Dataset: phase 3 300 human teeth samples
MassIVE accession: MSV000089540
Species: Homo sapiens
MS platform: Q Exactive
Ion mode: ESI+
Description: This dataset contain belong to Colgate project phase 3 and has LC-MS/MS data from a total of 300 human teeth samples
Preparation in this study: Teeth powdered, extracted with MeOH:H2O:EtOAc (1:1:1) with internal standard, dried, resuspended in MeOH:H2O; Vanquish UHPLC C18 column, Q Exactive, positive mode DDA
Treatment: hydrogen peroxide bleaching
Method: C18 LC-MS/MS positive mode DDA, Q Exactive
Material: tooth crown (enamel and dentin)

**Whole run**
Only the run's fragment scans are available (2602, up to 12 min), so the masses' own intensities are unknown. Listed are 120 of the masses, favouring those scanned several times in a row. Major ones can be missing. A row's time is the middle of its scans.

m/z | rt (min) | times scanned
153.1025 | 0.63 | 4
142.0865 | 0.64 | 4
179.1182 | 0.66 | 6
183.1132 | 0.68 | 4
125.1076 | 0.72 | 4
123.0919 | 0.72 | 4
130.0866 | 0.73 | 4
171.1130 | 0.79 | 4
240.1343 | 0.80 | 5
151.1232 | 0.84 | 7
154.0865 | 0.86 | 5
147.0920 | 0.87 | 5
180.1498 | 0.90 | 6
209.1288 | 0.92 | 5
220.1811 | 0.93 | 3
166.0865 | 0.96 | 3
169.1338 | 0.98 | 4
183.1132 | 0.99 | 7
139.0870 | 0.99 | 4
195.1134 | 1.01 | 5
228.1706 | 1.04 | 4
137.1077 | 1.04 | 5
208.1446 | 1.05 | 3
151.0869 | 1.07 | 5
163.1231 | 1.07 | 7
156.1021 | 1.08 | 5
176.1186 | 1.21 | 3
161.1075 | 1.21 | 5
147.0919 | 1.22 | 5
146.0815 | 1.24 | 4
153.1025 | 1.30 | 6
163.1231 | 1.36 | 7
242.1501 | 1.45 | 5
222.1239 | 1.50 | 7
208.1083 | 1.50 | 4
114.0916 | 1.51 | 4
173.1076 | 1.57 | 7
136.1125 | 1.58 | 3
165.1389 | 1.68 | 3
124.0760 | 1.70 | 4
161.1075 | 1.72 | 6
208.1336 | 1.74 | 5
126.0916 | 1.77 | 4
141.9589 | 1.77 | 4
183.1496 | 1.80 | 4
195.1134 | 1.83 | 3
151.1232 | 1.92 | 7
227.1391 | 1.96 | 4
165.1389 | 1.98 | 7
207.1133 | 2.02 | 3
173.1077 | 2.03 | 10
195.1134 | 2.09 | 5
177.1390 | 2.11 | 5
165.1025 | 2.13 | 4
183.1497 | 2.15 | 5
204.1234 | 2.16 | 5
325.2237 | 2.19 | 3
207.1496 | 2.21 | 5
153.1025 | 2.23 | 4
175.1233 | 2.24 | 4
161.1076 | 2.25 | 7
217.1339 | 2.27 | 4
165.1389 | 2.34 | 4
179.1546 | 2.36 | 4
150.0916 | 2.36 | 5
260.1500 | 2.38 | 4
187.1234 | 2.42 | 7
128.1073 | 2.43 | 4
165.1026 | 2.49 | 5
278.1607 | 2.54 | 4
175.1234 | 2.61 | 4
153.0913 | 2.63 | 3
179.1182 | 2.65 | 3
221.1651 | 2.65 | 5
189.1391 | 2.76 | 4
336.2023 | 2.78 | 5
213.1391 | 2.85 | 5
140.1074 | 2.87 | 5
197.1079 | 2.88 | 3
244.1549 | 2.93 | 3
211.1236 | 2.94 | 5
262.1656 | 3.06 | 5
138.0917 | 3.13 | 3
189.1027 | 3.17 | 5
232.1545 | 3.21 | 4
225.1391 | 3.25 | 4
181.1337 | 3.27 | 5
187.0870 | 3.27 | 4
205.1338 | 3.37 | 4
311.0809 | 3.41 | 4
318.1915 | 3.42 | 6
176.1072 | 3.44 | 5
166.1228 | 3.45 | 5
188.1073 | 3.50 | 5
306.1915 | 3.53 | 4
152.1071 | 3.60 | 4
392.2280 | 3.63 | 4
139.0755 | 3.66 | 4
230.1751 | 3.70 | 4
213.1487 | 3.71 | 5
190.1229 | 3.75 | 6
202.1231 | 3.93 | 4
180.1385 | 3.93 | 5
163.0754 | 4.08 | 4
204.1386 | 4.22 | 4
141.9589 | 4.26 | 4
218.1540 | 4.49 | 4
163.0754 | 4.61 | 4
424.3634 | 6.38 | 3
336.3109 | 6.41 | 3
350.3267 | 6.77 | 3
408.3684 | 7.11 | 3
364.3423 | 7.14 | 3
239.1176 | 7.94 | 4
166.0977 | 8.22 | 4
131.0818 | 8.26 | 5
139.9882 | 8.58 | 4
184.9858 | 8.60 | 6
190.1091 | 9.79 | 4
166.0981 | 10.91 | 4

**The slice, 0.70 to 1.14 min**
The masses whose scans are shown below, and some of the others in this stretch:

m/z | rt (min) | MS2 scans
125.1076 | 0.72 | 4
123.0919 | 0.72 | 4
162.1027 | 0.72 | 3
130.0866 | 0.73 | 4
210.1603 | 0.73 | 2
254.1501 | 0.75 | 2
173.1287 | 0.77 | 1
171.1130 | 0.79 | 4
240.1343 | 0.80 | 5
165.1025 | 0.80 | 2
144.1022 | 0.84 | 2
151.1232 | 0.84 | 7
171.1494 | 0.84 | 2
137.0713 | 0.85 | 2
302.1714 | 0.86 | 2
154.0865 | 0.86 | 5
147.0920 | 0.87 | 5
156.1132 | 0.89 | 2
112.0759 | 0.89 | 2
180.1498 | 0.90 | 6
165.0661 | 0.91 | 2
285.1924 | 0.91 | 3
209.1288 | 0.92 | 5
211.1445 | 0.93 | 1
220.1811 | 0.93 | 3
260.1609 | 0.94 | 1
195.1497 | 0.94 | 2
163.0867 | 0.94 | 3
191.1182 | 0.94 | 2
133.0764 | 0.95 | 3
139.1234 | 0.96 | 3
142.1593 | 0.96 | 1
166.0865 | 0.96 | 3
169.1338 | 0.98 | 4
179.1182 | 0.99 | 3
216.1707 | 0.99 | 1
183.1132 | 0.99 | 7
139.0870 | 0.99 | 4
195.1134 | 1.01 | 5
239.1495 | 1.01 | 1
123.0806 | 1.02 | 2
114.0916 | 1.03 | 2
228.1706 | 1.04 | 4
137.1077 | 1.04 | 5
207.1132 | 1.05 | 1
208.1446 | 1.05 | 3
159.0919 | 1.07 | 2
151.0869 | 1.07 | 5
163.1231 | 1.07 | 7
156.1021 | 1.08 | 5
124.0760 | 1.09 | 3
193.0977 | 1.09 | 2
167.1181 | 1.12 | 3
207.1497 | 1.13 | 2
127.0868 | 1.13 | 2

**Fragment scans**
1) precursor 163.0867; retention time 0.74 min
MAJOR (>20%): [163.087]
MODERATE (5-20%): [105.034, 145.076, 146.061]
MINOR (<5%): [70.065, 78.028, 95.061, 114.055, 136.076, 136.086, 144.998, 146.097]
Composition C9H11N2O+; not identified further. Estimated probability 0.99.
Assigned peaks:
163.087 C9H11N2O+ (precursor)
146.061 C9H8NO+ loss of NH3
145.076 C9H9N2+ loss of H2O
136.076 C8H10NO+ loss of HCN
105.034 C7H5O+ loss of C2H6N2
95.061 C5H7N2+ loss of C4H4O
70.065 C4H8N+ loss of C5H3NO

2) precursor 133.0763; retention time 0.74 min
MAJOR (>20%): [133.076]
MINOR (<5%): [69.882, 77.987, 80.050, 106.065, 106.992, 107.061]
Composition C8H9N2+; not identified further. Estimated probability 0.97.
Assigned peaks:
133.076 C8H9N2+ (precursor)
107.061 C6H7N2+ loss of C2H2
106.065 C7H8N+ loss of HCN
80.050 C5H6N+ loss of C3H3N

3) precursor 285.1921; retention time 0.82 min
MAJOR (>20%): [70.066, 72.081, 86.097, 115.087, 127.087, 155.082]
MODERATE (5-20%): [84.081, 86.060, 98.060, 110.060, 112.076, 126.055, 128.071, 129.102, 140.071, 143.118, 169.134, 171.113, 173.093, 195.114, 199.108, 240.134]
C13H25N4O3+; most likely C13H24N4O3 as [M+H]+. No structure assigned. Estimated probability 0.88.
Assigned peaks:
240.134 C11H18N3O3+ loss of C2H7N
199.108 C9H15N2O3+ loss of C4H10N2
195.114 C10H15N2O2+ loss of C3H10N2O
173.093 C7H13N2O3+
171.113 C8H15N2O2+
169.134 C9H17N2O+
155.082 C7H11N2O2+
143.118 C7H15N2O+
140.071 C7H10NO2+
129.102 C6H13N2O+
128.071 C6H10NO2+
127.087 C6H11N2O+
126.055 C6H8NO2+
115.087 C5H11N2O+
112.076 C6H10NO+
110.060 C6H8NO+
98.060 C5H8NO+
86.097 C5H12N+
86.060 C4H8NO+
84.081 C5H10N+
72.081 C4H10N+
70.066 C4H8N+

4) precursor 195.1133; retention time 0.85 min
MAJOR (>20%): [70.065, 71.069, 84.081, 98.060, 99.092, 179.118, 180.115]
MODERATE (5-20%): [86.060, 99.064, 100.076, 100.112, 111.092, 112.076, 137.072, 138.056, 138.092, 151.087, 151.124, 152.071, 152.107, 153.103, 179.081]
C10H15N2O2+; most likely C10H14N2O2 as [M+H]+. No structure assigned. Estimated probability 0.71.
Structure candidates for C10H14N2O2 [M+H]+, most likely first:
O=C1C2CCCN2C(=O)C2CCCN12 (16%)
something else (84%)
Assigned peaks:
153.103 C8H13N2O+ loss of C2H2O
152.107 C9H14NO+ loss of HNCO
152.071 C8H10NO2+ loss of C2H5N
151.124 C9H15N2+ loss of CO2
151.087 C8H11N2O+ loss of C2H4O
138.092 C8H12NO+ loss of C2H3NO
138.056 C7H8NO2+ loss of C3H7N
137.072 C7H9N2O+ loss of C3H6O
112.076 C6H10NO+ loss of C4H5NO
111.092 C6H11N2+ loss of C4H4O2
100.076 C5H10NO+ loss of C5H5NO
99.092 C5H11N2+ loss of C5H4O2
98.060 C5H8NO+ loss of C5H7NO
86.060 C4H8NO+
84.081 C5H10N+
70.065 C4H8N+

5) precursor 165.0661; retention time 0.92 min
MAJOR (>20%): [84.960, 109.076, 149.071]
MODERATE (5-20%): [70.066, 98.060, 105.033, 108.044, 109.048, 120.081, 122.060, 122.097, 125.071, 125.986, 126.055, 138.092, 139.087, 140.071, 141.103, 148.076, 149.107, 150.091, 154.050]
Composition C8H9N2O2+; not identified further. A better scan would help confirm this. Much of the strong signal is not assigned to this ion.

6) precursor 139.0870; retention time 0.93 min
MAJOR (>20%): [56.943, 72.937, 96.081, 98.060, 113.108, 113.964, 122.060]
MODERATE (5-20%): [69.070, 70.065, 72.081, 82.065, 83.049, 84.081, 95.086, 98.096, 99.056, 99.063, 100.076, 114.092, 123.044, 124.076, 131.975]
Best ion formula, uncertain: C7H11N2O+. Estimated probability 0.54.
Assigned peaks:
122.060 C7H8NO+ loss of NH3
100.076 C5H10NO+ loss of C2HN
99.056 C4H7N2O+ loss of C3H4
98.060 C5H8NO+ loss of C2H3N
96.081 C6H10N+ loss of HNCO
84.081 C5H10N+ loss of C2HNO
83.049 C5H7O+ loss of C2H4N2
82.065 C5H8N+ loss of C2H3NO
72.081 C4H10N+ loss of C3HNO
70.065 C4H8N+ loss of C3H3NO
69.070 C5H9+ loss of C2H2N2O

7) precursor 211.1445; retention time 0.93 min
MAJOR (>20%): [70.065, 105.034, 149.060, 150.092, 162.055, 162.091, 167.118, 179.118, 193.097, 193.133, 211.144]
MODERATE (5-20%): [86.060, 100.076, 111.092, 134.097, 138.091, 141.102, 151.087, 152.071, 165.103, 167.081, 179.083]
C11H19N2O2+; most likely C11H18N2O2 as [M+H]+. No structure assigned. Estimated probability 0.78.
Assigned peaks:
211.144 C11H19N2O2+ (precursor)
193.133 C11H17N2O+ loss of H2O
179.118 C10H15N2O+ loss of CH4O
167.118 C9H15N2O+ loss of C2H4O
167.081 C8H11N2O2+ loss of C3H8
165.103 C9H13N2O+ loss of C2H6O
162.091 C10H12NO+
152.071 C8H10NO2+ loss of C3H9N
151.087 C8H11N2O+ loss of C3H8O
150.092 C9H12NO+ loss of C2H7NO
141.102 C7H13N2O+ loss of C4H6O
138.091 C8H12NO+ loss of C3H7NO
134.097 C9H12N+ loss of C2H7NO2
111.092 C6H11N2+
105.034 C7H5O+
100.076 C5H10NO+
86.060 C4H8NO+
70.065 C4H8N+

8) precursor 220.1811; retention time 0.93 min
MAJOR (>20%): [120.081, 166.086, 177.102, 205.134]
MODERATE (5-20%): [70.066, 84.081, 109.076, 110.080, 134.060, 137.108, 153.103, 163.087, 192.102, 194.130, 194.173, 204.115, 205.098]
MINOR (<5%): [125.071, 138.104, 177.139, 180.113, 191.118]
Best ion formula, uncertain: C13H22N3+. Estimated probability 0.55.
Assigned peaks:
177.139 C11H17N2+ loss of C2H5N
138.104 C7H12N3+ loss of C6H10
137.108 C8H13N2+ loss of C5H9N
120.081 C8H10N+
109.076 C6H9N2+
84.081 C5H10N+
70.066 C4H8N+

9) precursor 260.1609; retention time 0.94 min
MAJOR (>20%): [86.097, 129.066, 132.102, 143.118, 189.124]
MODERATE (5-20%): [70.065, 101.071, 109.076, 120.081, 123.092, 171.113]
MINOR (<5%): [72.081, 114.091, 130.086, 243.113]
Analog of Gly-Ile (CCC(C)C(NC(=O)CN)C(=O)O); mass difference +71.0371, +C3H5NO. 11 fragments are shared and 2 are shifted. Ion C11H22N3O4+, neutral C11H21N3O4. The scaffold is a hypothesis.
Assigned peaks:
189.124 C8H17N2O3+ loss of C3H5NO
171.113 C8H15N2O2+ loss of C3H7NO2
143.118 C7H15N2O+
132.102 C6H14NO2+
130.086 C6H12NO2+
120.081 C8H10N+
86.097 C5H12N+
72.081 C4H10N+
70.065 C4H8N+

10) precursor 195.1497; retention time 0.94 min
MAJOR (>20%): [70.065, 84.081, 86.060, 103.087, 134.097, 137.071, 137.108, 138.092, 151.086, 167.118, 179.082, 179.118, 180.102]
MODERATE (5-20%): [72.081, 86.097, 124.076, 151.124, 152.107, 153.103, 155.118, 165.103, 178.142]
Best ion formula, uncertain: C11H19N2O+. Estimated probability 0.72.
Assigned peaks:
179.118 C10H15N2O+ loss of CH4
167.118 C9H15N2O+ loss of C2H4
165.103 C9H13N2O+ loss of C2H6
155.118 C8H15N2O+ loss of C3H4
153.103 C8H13N2O+ loss of C3H6
152.107 C9H14NO+ loss of C2H5N
151.124 C9H15N2+ loss of C2H4O
151.086 C8H11N2O+ loss of C3H8
138.092 C8H12NO+ loss of C3H7N
137.108 C8H13N2+ loss of C3H6O
137.071 C7H9N2O+ loss of C4H10
134.097 C9H12N+ loss of C2H7NO
124.076 C7H10NO+ loss of C4H9N
103.087 C4H11N2O+ loss of C7H8
86.097 C5H12N+
86.060 C4H8NO+
84.081 C5H10N+
72.081 C4H10N+
70.065 C4H8N+

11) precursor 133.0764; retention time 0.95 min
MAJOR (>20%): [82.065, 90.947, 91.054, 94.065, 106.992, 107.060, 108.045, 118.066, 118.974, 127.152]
Best ion formula, uncertain: C8H9N2+.

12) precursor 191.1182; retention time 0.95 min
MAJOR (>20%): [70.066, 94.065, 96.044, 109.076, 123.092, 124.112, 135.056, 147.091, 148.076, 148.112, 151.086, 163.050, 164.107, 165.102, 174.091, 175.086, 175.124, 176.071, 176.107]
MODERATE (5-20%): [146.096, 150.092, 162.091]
Best ion formula, uncertain: C11H15N2O+. Estimated probability 0.72.
Assigned peaks:
175.086 C10H11N2O+ loss of CH4
174.091 C11H12NO+ loss of NH3
165.102 C9H13N2O+ loss of C2H2
164.107 C10H14NO+ loss of HCN
162.091 C10H12NO+ loss of CH3N
151.086 C8H11N2O+ loss of C3H4
150.092 C9H12NO+ loss of C2H3N
148.112 C10H14N+ loss of HNCO
148.076 C9H10NO+ loss of C2H5N
147.091 C9H11N2+ loss of C2H4O
146.096 C10H12N+ loss of CH3NO
135.056 C7H7N2O+ loss of C4H8
124.112 C8H14N+ loss of C3HNO
123.092 C7H11N2+ loss of C4H4O
109.076 C6H9N2+ loss of C5H6O
96.044 C5H6NO+ loss of C6H9N
94.065 C6H8N+ loss of C5H7NO
70.066 C4H8N+

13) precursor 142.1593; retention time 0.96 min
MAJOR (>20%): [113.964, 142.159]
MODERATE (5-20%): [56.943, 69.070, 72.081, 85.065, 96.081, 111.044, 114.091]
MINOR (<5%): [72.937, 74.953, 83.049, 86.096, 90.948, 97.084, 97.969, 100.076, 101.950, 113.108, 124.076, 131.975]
Best ion formula, uncertain: C9H20N+. This spectrum alone may not be enough to confirm it.

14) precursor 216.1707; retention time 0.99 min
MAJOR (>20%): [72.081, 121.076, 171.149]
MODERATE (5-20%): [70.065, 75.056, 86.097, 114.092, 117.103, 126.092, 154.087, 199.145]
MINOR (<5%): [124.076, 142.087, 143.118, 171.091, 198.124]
Composition C10H22N3O2+; not identified further. Estimated probability 0.96.
Assigned peaks:
199.145 C10H19N2O2+ loss of NH3
171.149 C9H19N2O+ loss of CH3NO
143.118 C7H15N2O+ loss of C3H7NO
142.087 C7H12NO2+ loss of C3H10N2
126.092 C7H12NO+ loss of C3H10N2O
124.076 C7H10NO+
121.076 C7H9N2+
117.103 C5H13N2O+ loss of C5H9NO
114.092 C6H12NO+
86.097 C5H12N+
75.056 C2H7N2O+
72.081 C4H10N+
70.065 C4H8N+

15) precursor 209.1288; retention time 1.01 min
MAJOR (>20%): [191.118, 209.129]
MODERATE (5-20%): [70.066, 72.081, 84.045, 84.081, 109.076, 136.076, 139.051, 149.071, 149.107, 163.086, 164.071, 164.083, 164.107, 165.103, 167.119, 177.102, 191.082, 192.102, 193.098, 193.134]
Composition C11H17N2O2+; not identified further. Estimated probability 0.97.
Assigned peaks:
209.129 C11H17N2O2+ (precursor)
193.098 C10H13N2O2+ loss of CH4
192.102 C11H14NO2+ loss of NH3
191.118 C11H15N2O+ loss of H2O
177.102 C10H13N2O+ loss of CH4O
167.119 C9H15N2O+ loss of C2H2O
165.103 C9H13N2O+ loss of C2H4O
164.107 C10H14NO+ loss of CH3NO
164.083 C10H12O2+•
164.071 C9H10NO2+ loss of C2H7N
163.086 C9H11N2O+ loss of C2H6O
149.107 C9H13N2+ loss of C2H4O2
149.071 C8H9N2O+ loss of C3H8O
139.051 C6H7N2O2+ loss of C5H10
136.076 C8H10NO+ loss of C3H7NO
109.076 C6H9N2+
84.081 C5H10N+
84.045 C4H6NO+
72.081 C4H10N+
70.066 C4H8N+

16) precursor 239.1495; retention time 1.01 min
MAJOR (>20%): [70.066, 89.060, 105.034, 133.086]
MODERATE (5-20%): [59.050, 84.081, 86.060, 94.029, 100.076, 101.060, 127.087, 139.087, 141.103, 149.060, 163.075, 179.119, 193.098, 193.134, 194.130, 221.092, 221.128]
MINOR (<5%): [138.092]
By mass alone: 141.103 C7H13N2O+, 139.087 C7H11N2O+, 133.086 C6H13O3+, 127.087 C6H11N2O+, 100.076 C5H10NO+, 94.029 C5H4NO+, 89.060 C4H9O2+, 86.060 C4H8NO+, 84.081 C5H10N+, 70.066 C4H8N+, 59.050 C3H7O+. No confident formula. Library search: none.

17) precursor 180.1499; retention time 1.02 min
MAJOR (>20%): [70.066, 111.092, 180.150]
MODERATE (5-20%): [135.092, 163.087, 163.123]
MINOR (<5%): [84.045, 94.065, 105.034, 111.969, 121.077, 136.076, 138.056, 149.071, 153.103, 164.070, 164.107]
Composition C10H18N3+; not identified further. Estimated probability 0.99.
Assigned peaks:
180.150 C10H18N3+ (precursor)
163.123 C10H15N2+ loss of NH3
135.092 C8H11N2+ loss of C2H7N
121.077 C7H9N2+ loss of C3H9N
111.092 C6H11N2+ loss of C4H7N
94.065 C6H8N+ loss of C4H10N2
70.066 C4H8N+

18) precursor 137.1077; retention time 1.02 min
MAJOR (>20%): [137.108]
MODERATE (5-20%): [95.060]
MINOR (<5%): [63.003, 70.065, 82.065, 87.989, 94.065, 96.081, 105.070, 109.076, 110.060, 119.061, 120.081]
Composition C8H13N2+; not identified further. Estimated probability 1.00.
Assigned peaks:
137.108 C8H13N2+ (precursor)
120.081 C8H10N+ loss of NH3
109.076 C6H9N2+ loss of C2H4
96.081 C6H10N+ loss of C2H3N
95.060 C5H7N2+ loss of C3H6
94.065 C6H8N+ loss of C2H5N
82.065 C5H8N+ loss of C3H5N
70.065 C4H8N+ loss of C4H5N

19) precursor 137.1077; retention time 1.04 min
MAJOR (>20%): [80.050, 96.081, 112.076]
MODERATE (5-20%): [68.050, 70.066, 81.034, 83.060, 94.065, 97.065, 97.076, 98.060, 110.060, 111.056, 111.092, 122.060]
Best ion formula, uncertain: C8H13N2+. Estimated probability 0.82.
Assigned peaks:
111.092 C6H11N2+ loss of C2H2
97.076 C5H9N2+ loss of C3H4
96.081 C6H10N+ loss of C2H3N
94.065 C6H8N+ loss of C2H5N
83.060 C4H7N2+ loss of C4H6
80.050 C5H6N+ loss of C3H7N
70.066 C4H8N+ loss of C4H5N
68.050 C4H6N+ loss of C4H7N

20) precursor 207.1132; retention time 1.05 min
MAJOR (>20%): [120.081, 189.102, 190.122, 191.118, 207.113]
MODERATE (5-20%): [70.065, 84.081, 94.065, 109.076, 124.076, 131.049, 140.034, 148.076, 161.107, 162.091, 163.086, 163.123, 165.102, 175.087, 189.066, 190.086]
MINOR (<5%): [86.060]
Composition C11H15N2O2+; not identified further. Estimated probability 1.00.
Assigned peaks:
207.113 C11H15N2O2+ (precursor)
190.086 C11H12NO2+ loss of NH3
189.102 C11H13N2O+ loss of H2O
175.087 C10H11N2O+ loss of CH4O
165.102 C9H13N2O+ loss of C2H2O
163.123 C10H15N2+ loss of CO2
163.086 C9H11N2O+ loss of C2H4O
162.091 C10H12NO+ loss of CH3NO
161.107 C10H13N2+ loss of CH2O2
148.076 C9H10NO+ loss of C2H5NO
131.049 C9H7O+ loss of C2H8N2O
124.076 C7H10NO+ loss of C4H5NO
120.081 C8H10N+ loss of C3H5NO2
109.076 C6H9N2+ loss of C5H6O2
94.065 C6H8N+
86.060 C4H8NO+
84.081 C5H10N+
70.065 C4H8N+

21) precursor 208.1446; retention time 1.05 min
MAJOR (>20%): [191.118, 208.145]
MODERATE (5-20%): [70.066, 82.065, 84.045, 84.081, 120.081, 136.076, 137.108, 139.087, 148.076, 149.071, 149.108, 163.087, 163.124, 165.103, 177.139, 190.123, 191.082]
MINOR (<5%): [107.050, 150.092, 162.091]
Composition C11H18N3O+; not identified further. Estimated probability 0.97.
Assigned peaks:
208.145 C11H18N3O+ (precursor)
191.118 C11H15N2O+ loss of NH3
165.103 C9H13N2O+ loss of C2H5N
163.124 C10H15N2+ loss of CH3NO
163.087 C9H11N2O+ loss of C2H7N
162.091 C10H12NO+ loss of CH6N2
150.092 C9H12NO+ loss of C2H6N2
149.108 C9H13N2+ loss of C2H5NO
149.071 C8H9N2O+ loss of C3H9N
148.076 C9H10NO+ loss of C2H8N2
139.087 C7H11N2O+ loss of C4H7N
137.108 C8H13N2+ loss of C3H5NO
136.076 C8H10NO+ loss of C3H8N2
120.081 C8H10N+ loss of C3H8N2O
107.050 C7H7O+
84.081 C5H10N+
84.045 C4H6NO+
82.065 C5H8N+
70.066 C4H8N+

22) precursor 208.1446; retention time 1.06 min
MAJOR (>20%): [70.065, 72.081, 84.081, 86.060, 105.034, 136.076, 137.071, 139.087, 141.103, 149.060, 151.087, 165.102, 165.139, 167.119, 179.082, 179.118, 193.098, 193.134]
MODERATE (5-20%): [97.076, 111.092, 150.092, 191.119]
Composition C11H18N3O+; not identified further. A better scan would help confirm this. Estimated probability 0.96.
Assigned peaks:
191.119 C11H15N2O+ loss of NH3
179.118 C10H15N2O+ loss of CH3N
167.119 C9H15N2O+ loss of C2H3N
165.139 C10H17N2+ loss of HNCO
165.102 C9H13N2O+ loss of C2H5N
151.087 C8H11N2O+ loss of C3H7N
150.092 C9H12NO+ loss of C2H6N2
141.103 C7H13N2O+ loss of C4H5N
139.087 C7H11N2O+ loss of C4H7N
137.071 C7H9N2O+ loss of C4H9N
136.076 C8H10NO+ loss of C3H8N2
111.092 C6H11N2+ loss of C5H7NO
105.034 C7H5O+
97.076 C5H9N2+
86.060 C4H8NO+
84.081 C5H10N+
72.081 C4H10N+
70.065 C4H8N+

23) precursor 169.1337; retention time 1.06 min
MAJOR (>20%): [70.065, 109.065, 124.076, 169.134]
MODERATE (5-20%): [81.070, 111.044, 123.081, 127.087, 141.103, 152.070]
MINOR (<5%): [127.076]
Composition C9H17N2O+; not identified further. Estimated probability 1.00.
Assigned peaks:
169.134 C9H17N2O+ (precursor)
141.103 C7H13N2O+ loss of C2H4
127.087 C6H11N2O+ loss of C3H6
124.076 C7H10NO+ loss of C2H7N
123.081 C8H11O+ loss of CH6N2
109.065 C7H9O+ loss of C2H8N2
81.070 C6H9+ loss of C3H8N2O
70.065 C4H8N+ loss of C5H9NO

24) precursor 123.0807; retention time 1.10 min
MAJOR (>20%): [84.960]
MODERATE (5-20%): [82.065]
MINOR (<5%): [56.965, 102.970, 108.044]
Best ion formula, uncertain: C8H11O+. A better scan would help confirm this. Much of the strong signal is not assigned to this ion.

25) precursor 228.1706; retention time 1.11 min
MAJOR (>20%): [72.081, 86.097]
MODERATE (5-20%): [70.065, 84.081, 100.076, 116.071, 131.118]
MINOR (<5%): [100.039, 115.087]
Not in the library, but it fragments like Leucylproline (CC(C)CC(N)C(=O)N1CCCC1C(=O)O) offset by -0.9840 = +HN -O. 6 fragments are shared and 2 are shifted. Formula C11H21N3O2, [M+H]+. The link is tentative.
Assigned peaks:
131.118 C6H15N2O+ loss of C5H7NO
116.071 C5H10NO2+
115.087 C5H11N2O+
86.097 C5H12N+
84.081 C5H10N+
72.081 C4H10N+
70.065 C4H8N+

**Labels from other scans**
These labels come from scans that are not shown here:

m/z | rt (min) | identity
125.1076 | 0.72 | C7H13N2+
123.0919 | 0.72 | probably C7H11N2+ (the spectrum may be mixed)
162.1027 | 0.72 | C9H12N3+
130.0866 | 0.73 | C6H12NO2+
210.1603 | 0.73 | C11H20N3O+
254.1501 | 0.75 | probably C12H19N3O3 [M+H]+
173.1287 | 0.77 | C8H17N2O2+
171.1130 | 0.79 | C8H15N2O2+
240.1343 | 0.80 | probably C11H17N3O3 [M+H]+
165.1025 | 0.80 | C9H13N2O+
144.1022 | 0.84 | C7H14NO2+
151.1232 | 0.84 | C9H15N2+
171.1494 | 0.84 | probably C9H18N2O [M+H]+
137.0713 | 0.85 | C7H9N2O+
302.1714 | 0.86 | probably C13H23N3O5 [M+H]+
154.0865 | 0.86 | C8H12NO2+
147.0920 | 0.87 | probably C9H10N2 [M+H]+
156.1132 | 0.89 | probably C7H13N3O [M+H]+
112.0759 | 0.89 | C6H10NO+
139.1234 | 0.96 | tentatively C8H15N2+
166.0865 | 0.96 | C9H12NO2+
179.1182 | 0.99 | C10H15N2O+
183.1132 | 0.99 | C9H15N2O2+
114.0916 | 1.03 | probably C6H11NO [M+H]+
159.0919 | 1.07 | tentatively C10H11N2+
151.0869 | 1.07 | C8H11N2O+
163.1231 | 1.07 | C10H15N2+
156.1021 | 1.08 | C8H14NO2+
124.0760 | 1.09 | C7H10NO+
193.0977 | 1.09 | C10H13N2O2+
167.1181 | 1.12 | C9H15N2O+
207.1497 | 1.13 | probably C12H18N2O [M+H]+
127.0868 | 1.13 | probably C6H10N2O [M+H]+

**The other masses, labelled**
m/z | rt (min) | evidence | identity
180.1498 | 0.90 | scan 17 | C10H18N3+
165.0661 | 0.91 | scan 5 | probably C8H9N2O2+ (the spectrum may be mixed)
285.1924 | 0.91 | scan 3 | probably C13H24N4O3 [M+H]+
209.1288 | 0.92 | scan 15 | C11H17N2O2+
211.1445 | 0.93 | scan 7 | probably C11H18N2O2 [M+H]+
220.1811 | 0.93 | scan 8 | tentatively C13H22N3+
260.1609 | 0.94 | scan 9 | C11H22N3O4+
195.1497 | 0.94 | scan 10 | tentatively C11H19N2O+
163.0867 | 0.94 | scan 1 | C9H11N2O+
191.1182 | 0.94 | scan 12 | tentatively C11H15N2O+
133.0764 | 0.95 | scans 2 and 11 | C8H9N2+
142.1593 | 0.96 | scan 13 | tentatively C9H20N+
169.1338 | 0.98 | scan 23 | C9H17N2O+
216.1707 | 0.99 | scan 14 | C10H22N3O2+
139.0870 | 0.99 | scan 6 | tentatively C7H11N2O+
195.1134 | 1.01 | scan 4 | probably C10H14N2O2 [M+H]+
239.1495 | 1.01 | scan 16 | unknown
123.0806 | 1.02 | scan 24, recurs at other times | tentatively C8H11O+ (the spectrum may be mixed) (perhaps background, or a peak's tail)
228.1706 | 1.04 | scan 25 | probably C11H21N3O2 [M+H]+
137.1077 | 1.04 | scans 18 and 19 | C8H13N2+
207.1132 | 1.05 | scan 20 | C11H15N2O2+
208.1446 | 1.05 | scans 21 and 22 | C11H18N3O+